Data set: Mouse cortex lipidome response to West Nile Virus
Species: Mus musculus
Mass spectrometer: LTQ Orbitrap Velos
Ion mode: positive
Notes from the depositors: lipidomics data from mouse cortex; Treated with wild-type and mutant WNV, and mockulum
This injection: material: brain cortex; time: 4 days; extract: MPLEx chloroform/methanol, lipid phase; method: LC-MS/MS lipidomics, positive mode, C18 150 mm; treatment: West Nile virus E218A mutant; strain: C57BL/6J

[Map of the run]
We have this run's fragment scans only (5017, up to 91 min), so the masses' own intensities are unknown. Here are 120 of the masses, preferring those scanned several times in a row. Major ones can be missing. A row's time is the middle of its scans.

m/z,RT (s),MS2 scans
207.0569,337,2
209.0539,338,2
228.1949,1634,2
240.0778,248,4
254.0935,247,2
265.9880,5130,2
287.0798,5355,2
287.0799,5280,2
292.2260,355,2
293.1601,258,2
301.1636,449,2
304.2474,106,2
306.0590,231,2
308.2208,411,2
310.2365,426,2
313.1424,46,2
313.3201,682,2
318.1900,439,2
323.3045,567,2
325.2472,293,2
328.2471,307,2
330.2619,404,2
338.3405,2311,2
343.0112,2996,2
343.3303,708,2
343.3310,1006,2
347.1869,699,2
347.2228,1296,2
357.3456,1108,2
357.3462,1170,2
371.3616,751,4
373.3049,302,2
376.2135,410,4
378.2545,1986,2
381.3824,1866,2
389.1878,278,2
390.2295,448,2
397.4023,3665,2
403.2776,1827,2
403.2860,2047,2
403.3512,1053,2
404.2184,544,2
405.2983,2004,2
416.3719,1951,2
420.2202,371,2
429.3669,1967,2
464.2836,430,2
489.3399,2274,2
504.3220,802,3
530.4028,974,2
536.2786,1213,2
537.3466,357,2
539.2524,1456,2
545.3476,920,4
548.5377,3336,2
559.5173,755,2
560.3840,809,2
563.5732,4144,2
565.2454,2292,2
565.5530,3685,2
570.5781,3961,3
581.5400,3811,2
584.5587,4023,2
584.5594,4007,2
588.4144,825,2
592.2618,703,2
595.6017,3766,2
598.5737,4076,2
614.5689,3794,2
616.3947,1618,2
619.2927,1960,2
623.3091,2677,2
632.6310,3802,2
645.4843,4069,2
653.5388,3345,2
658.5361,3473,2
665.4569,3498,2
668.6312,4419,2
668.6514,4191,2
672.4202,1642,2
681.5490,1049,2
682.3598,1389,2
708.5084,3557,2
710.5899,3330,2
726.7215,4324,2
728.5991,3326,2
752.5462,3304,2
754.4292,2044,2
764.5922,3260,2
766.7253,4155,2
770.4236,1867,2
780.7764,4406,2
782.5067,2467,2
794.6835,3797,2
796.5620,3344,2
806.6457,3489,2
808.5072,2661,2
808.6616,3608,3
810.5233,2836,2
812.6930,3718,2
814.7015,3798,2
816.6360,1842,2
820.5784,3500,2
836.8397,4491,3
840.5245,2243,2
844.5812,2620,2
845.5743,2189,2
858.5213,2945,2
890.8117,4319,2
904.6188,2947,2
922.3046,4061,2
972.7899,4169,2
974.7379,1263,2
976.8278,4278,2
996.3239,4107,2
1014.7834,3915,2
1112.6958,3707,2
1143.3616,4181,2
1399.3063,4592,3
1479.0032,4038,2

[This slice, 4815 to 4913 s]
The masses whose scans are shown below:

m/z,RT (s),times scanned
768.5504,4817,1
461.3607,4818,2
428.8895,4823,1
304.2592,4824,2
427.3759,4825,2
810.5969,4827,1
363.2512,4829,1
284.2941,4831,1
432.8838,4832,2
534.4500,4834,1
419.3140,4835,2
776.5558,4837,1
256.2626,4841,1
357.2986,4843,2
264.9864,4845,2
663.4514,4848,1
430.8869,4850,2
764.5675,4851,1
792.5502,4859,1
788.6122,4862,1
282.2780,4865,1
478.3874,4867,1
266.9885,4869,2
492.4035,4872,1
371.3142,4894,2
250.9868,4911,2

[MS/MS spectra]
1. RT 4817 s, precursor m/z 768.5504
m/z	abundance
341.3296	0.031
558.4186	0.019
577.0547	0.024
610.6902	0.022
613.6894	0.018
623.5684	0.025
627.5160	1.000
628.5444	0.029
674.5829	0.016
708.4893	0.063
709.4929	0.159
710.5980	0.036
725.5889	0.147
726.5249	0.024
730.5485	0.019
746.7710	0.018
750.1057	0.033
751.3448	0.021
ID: Best ion formula, uncertain: C43H79NO8P+. This scan alone may not settle the call.

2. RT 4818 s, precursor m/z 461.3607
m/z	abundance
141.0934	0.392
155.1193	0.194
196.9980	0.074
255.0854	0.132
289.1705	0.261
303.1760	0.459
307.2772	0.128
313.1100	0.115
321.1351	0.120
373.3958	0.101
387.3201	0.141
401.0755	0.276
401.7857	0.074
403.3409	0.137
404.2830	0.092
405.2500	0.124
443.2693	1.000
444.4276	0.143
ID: Best ion formula, uncertain: C29H49O4+. This scan alone may not settle the call. Much of the strong signal is not assigned to this ion.

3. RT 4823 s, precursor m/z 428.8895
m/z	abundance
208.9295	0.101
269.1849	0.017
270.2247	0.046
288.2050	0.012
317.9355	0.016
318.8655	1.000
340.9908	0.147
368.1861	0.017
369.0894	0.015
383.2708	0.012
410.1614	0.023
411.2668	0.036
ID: Reads as inorganic or metal-containing ion. Estimated probability 0.80.

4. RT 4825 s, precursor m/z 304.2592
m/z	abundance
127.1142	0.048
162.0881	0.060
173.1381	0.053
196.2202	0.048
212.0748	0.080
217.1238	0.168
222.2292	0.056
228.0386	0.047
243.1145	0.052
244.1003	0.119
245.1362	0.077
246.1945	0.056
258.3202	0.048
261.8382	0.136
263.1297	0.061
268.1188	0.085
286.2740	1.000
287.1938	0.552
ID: The ion is C18H35NNaO+. This ion alone may not settle the call. Much of the strong signal is not assigned to this ion.

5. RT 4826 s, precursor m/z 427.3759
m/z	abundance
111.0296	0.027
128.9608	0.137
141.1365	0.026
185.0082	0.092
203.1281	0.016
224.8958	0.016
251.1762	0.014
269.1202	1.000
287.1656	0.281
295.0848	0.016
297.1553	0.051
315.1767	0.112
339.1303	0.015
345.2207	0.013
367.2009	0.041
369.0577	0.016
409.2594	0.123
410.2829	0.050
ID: The ion is C26H51O4+. This scan alone may not settle the call. Much of the strong signal is not assigned to this ion.

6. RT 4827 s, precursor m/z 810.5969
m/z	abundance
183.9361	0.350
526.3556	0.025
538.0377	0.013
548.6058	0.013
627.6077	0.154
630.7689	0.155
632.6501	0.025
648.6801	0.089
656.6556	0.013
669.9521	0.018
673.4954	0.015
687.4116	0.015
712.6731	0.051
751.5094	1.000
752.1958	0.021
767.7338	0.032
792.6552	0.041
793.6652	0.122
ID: Best ion formula, uncertain: C46H85NO8P+.

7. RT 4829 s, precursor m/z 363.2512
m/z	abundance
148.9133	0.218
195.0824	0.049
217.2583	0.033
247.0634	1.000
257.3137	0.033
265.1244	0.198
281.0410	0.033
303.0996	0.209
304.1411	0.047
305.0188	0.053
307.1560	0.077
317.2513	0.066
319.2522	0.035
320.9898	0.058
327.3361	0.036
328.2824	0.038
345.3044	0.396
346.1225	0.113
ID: Best ion formula, uncertain: C22H35O4+. This scan alone may not settle the call. Much of the strong signal is not assigned to this ion.

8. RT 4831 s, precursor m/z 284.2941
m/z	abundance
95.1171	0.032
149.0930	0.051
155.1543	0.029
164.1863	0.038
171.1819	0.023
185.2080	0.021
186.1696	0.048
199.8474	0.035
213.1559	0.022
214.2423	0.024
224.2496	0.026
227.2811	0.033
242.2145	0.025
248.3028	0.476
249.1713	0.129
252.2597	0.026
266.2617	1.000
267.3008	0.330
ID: Best ion formula, uncertain: C18H38NO+.

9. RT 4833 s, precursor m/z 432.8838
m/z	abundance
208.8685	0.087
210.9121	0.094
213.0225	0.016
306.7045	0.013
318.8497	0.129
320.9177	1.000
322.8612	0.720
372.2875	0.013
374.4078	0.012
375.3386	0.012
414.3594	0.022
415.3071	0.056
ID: Reads as inorganic or metal-containing ion. Estimated probability 0.80.

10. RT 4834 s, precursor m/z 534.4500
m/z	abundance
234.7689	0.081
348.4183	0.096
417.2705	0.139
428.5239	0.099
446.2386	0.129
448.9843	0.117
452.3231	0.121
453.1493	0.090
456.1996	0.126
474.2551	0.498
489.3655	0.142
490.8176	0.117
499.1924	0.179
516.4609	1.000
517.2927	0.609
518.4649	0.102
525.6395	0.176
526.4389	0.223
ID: Best ion formula, uncertain: C33H60NO4+. This scan alone may not settle the call. Much of the strong signal is not assigned to this ion.

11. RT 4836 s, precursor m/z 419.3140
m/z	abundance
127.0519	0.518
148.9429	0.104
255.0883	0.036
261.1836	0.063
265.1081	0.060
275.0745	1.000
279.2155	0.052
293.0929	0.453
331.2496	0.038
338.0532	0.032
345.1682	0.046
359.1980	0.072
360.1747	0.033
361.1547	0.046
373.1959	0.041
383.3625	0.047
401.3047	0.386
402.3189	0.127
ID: Best ion formula, uncertain: C26H43O4+. Much of the strong signal is not assigned to this ion.

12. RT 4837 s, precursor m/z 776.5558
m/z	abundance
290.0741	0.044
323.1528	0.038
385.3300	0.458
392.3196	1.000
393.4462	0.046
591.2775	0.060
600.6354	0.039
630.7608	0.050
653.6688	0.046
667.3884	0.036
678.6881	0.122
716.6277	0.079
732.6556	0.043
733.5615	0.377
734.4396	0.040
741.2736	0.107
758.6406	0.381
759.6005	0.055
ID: A weak lead: PE 40:5, C45H80NO8P, [M+H-H2O]+. Estimated probability 0.56.
Assigned peaks: 385.3300 C23H45O4+; 393.4462 C28H57+

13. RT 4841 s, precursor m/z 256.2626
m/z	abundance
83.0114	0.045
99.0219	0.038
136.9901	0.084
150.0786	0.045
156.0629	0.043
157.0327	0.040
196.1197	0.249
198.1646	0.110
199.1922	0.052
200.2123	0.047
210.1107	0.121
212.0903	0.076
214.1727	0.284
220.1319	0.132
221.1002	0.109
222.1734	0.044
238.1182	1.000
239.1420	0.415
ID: Best ion formula, uncertain: C16H34NO+. This scan alone may not settle the call. Much of the strong signal is not assigned to this ion.

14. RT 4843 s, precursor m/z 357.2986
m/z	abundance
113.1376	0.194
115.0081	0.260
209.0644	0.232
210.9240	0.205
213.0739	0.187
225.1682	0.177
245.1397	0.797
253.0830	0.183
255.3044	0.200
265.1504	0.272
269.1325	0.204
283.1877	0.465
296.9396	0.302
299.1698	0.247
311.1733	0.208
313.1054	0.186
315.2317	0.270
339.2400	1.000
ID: Best ion formula, uncertain: C21H41O4+. This scan alone may not settle the call. Much of the strong signal is not assigned to this ion.

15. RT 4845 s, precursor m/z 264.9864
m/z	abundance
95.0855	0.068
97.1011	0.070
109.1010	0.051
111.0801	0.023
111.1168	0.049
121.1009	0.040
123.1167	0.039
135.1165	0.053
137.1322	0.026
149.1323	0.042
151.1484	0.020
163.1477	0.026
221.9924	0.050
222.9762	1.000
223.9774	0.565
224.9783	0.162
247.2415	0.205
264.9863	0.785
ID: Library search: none. No formula scored well. Neutral losses: C2H2O to 222.9762.

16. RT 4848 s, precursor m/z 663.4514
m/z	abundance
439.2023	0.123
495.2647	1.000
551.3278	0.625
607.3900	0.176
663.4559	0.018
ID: Likely Tris(2,4-di-tert-butylphenyl)phosphate, CC(C)(C)c1ccc(OP(=O)(Oc2ccc(C(C)(C)C)cc2C(C)(C)C)Oc2ccc(C(C)(C)C)cc2C(C)(C)C)c(C(C)(C)C)c1 (C42H63O4P, [M+H]+). Estimated probability 0.80. Likely class: Organic phosphoric acids and derivatives.
Structure candidates for C42H63O4P [M+H]+, most likely first: 0.80 Tris(2,4-di-tert-butylphenyl)phosphate, CC(C)(C)c1ccc(OP(=O)(Oc2ccc(C(C)(C)C)cc2C(C)(C)C)Oc2ccc(C(C)(C)C)cc2C(C)(C)C)c(C(C)(C)C)c1; 0.04 tris(3,5-ditert-butylphenyl) phosphate, CC(C)(C)c1cc(OP(=O)(Oc2cc(C(C)(C)C)cc(C(C)(C)C)c2)Oc2cc(C(C)(C)C)cc(C(C)(C)C)c2)cc(C(C)(C)C)c1; 0.16 not listed
Assigned peaks: 439.2023 C26H32O4P+; 495.2647 C30H40O4P+; 551.3278 C34H48O4P+; 607.3900 C38H56O4P+ (C4H8 lost); 663.4559 C42H64O4P+ (precursor)

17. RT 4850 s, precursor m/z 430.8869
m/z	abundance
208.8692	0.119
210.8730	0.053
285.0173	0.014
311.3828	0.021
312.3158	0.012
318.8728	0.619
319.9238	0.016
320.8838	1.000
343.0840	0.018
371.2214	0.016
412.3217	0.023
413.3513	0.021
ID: Reads as inorganic or metal-containing ion. Estimated probability 0.80.

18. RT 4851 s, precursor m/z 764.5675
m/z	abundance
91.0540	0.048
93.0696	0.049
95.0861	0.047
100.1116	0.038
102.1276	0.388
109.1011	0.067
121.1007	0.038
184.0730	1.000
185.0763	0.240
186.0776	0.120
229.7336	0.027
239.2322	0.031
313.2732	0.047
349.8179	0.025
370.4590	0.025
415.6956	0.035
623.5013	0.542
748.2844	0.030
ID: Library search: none. No formula scored well. Low-mass fragments fit 109.1011 C8H13+, 102.1276 C6H16N+.

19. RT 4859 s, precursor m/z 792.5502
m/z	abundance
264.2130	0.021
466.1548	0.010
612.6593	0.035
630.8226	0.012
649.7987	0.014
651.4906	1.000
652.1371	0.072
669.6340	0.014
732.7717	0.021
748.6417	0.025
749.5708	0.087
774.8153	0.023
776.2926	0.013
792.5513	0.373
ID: Best ion formula, uncertain: C45H79NO8P+. This scan alone may not settle the call. Estimated probability 0.80.
Assigned peaks: 651.4906 C42H68O3P+; 792.5513 C45H79NO8P+ (precursor)

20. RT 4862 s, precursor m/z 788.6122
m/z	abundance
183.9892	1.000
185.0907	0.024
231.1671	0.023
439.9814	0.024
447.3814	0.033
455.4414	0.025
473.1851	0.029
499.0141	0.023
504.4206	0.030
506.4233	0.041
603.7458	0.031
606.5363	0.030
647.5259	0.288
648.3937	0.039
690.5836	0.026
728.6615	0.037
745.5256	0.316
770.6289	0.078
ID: Best ion formula, uncertain: C44H87NO8P+.

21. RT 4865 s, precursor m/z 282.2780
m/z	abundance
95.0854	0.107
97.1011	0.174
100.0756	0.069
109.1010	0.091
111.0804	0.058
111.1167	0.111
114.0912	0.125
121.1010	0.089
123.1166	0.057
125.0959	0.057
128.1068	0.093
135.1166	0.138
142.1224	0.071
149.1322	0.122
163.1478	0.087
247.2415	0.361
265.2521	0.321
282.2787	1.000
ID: A weak lead: FA 18:1 amide, C18H35NO, [M+H]+. Estimated probability 0.51.
Assigned peaks: 95.0854 C7H11+; 97.1011 C7H13+; 100.0756 C5H10NO+; 109.1010 C8H13+; 111.0804 C7H11O+; 111.1167 C8H15+; 114.0912 C6H12NO+; 121.1010 C9H13+; 123.1166 C9H15+; 125.0959 C8H13O+; 128.1068 C7H14NO+; 135.1166 C10H15+; 142.1224 C8H16NO+; 149.1322 C11H17+; 247.2415 C18H31+ (H2O + NH3 lost); 265.2521 C18H33O+ (NH3 lost); 282.2787 C18H36NO+ (precursor)

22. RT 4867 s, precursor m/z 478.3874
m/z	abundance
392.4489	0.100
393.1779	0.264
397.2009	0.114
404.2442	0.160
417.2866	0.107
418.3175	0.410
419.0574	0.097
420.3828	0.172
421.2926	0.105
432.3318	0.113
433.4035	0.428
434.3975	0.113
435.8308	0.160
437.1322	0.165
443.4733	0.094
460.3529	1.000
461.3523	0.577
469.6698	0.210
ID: Best ion formula, uncertain: C29H52NO4+.

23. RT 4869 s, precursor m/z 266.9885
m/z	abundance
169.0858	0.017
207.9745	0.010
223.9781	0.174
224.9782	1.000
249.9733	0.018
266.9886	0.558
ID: Reads as inorganic or metal-containing ion. Estimated probability 0.80.

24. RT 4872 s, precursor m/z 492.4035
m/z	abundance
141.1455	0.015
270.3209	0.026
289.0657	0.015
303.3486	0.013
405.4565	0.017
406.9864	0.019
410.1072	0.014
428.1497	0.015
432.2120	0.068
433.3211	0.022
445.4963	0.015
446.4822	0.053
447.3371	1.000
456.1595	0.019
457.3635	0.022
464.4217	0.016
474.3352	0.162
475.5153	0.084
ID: Best ion formula, uncertain: C30H54NO4+. This scan alone may not settle the call.

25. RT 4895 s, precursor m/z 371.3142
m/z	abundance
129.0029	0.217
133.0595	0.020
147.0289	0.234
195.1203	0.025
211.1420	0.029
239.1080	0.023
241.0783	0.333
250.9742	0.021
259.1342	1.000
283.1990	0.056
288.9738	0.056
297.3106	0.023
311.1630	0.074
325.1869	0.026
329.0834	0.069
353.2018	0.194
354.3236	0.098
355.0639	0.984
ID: The ion is C22H43O4+. This scan alone may not settle the call. Much of the strong signal is not assigned to this ion.

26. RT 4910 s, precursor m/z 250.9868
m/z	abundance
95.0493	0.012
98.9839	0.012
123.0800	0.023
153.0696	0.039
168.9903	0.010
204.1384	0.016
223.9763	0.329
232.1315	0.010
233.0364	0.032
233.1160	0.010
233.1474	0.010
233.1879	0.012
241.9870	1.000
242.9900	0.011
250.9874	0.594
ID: Reads as inorganic or metal-containing ion. Estimated probability 0.80.

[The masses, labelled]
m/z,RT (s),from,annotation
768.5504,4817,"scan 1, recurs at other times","tentatively C43H79NO8P+ (perhaps background, or a peak's tail)"
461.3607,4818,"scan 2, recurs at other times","tentatively C29H49O4+ (the spectrum may be mixed) (perhaps background, or a peak's tail)"
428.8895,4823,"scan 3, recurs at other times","probably an inorganic or metal-containing ion (perhaps background, or a peak's tail)"
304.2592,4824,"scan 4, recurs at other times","probably C18H35NNaO+ (the spectrum may be mixed) (perhaps background, or a peak's tail)"
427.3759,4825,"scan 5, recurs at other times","probably C26H51O4+ (the spectrum may be mixed) (perhaps background, or a peak's tail)"
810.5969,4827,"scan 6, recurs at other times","tentatively C46H85NO8P+ (perhaps background, or a peak's tail)"
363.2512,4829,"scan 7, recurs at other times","tentatively C22H35O4+ (the spectrum may be mixed) (perhaps background, or a peak's tail)"
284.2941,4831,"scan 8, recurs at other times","tentatively C18H38NO+ (perhaps background, or a peak's tail)"
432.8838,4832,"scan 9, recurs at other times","probably an inorganic or metal-containing ion (perhaps background, or a peak's tail)"
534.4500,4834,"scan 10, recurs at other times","tentatively C33H60NO4+ (the spectrum may be mixed) (perhaps background, or a peak's tail)"
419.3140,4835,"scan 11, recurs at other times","tentatively C26H43O4+ (the spectrum may be mixed) (perhaps background, or a peak's tail)"
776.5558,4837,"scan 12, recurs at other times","tentatively PE 40:5, C45H80NO8P [M+H-H2O]+ (perhaps background, or a peak's tail)"
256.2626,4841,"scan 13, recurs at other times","tentatively C16H34NO+ (the spectrum may be mixed) (perhaps background, or a peak's tail)"
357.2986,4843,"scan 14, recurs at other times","tentatively C21H41O4+ (the spectrum may be mixed) (perhaps background, or a peak's tail)"
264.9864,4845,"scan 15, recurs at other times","no label (perhaps background, or a peak's tail)"
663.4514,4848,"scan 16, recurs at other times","likely Tris(2,4-di-tert-butylphenyl)phosphate, C42H63O4P [M+H]+, usually a lab contaminant (perhaps background, or a peak's tail)"
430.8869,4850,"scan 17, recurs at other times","probably an inorganic or metal-containing ion (perhaps background, or a peak's tail)"
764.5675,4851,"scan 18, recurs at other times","no label (perhaps background, or a peak's tail)"
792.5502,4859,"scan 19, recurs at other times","tentatively C45H79NO8P+ (perhaps background, or a peak's tail)"
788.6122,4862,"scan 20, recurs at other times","tentatively C44H87NO8P+ (perhaps background, or a peak's tail)"
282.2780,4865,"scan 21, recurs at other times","tentatively FA 18:1 amide, C18H35NO [M+H]+, usually a lab contaminant (perhaps background, or a peak's tail)"
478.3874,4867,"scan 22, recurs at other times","tentatively C29H52NO4+ (perhaps background, or a peak's tail)"
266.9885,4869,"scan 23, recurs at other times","probably an inorganic or metal-containing ion (perhaps background, or a peak's tail)"
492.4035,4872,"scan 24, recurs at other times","tentatively C30H54NO4+ (perhaps background, or a peak's tail)"
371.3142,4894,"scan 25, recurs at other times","probably C22H43O4+ (the spectrum may be mixed) (perhaps background, or a peak's tail)"
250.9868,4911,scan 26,probably an inorganic or metal-containing ion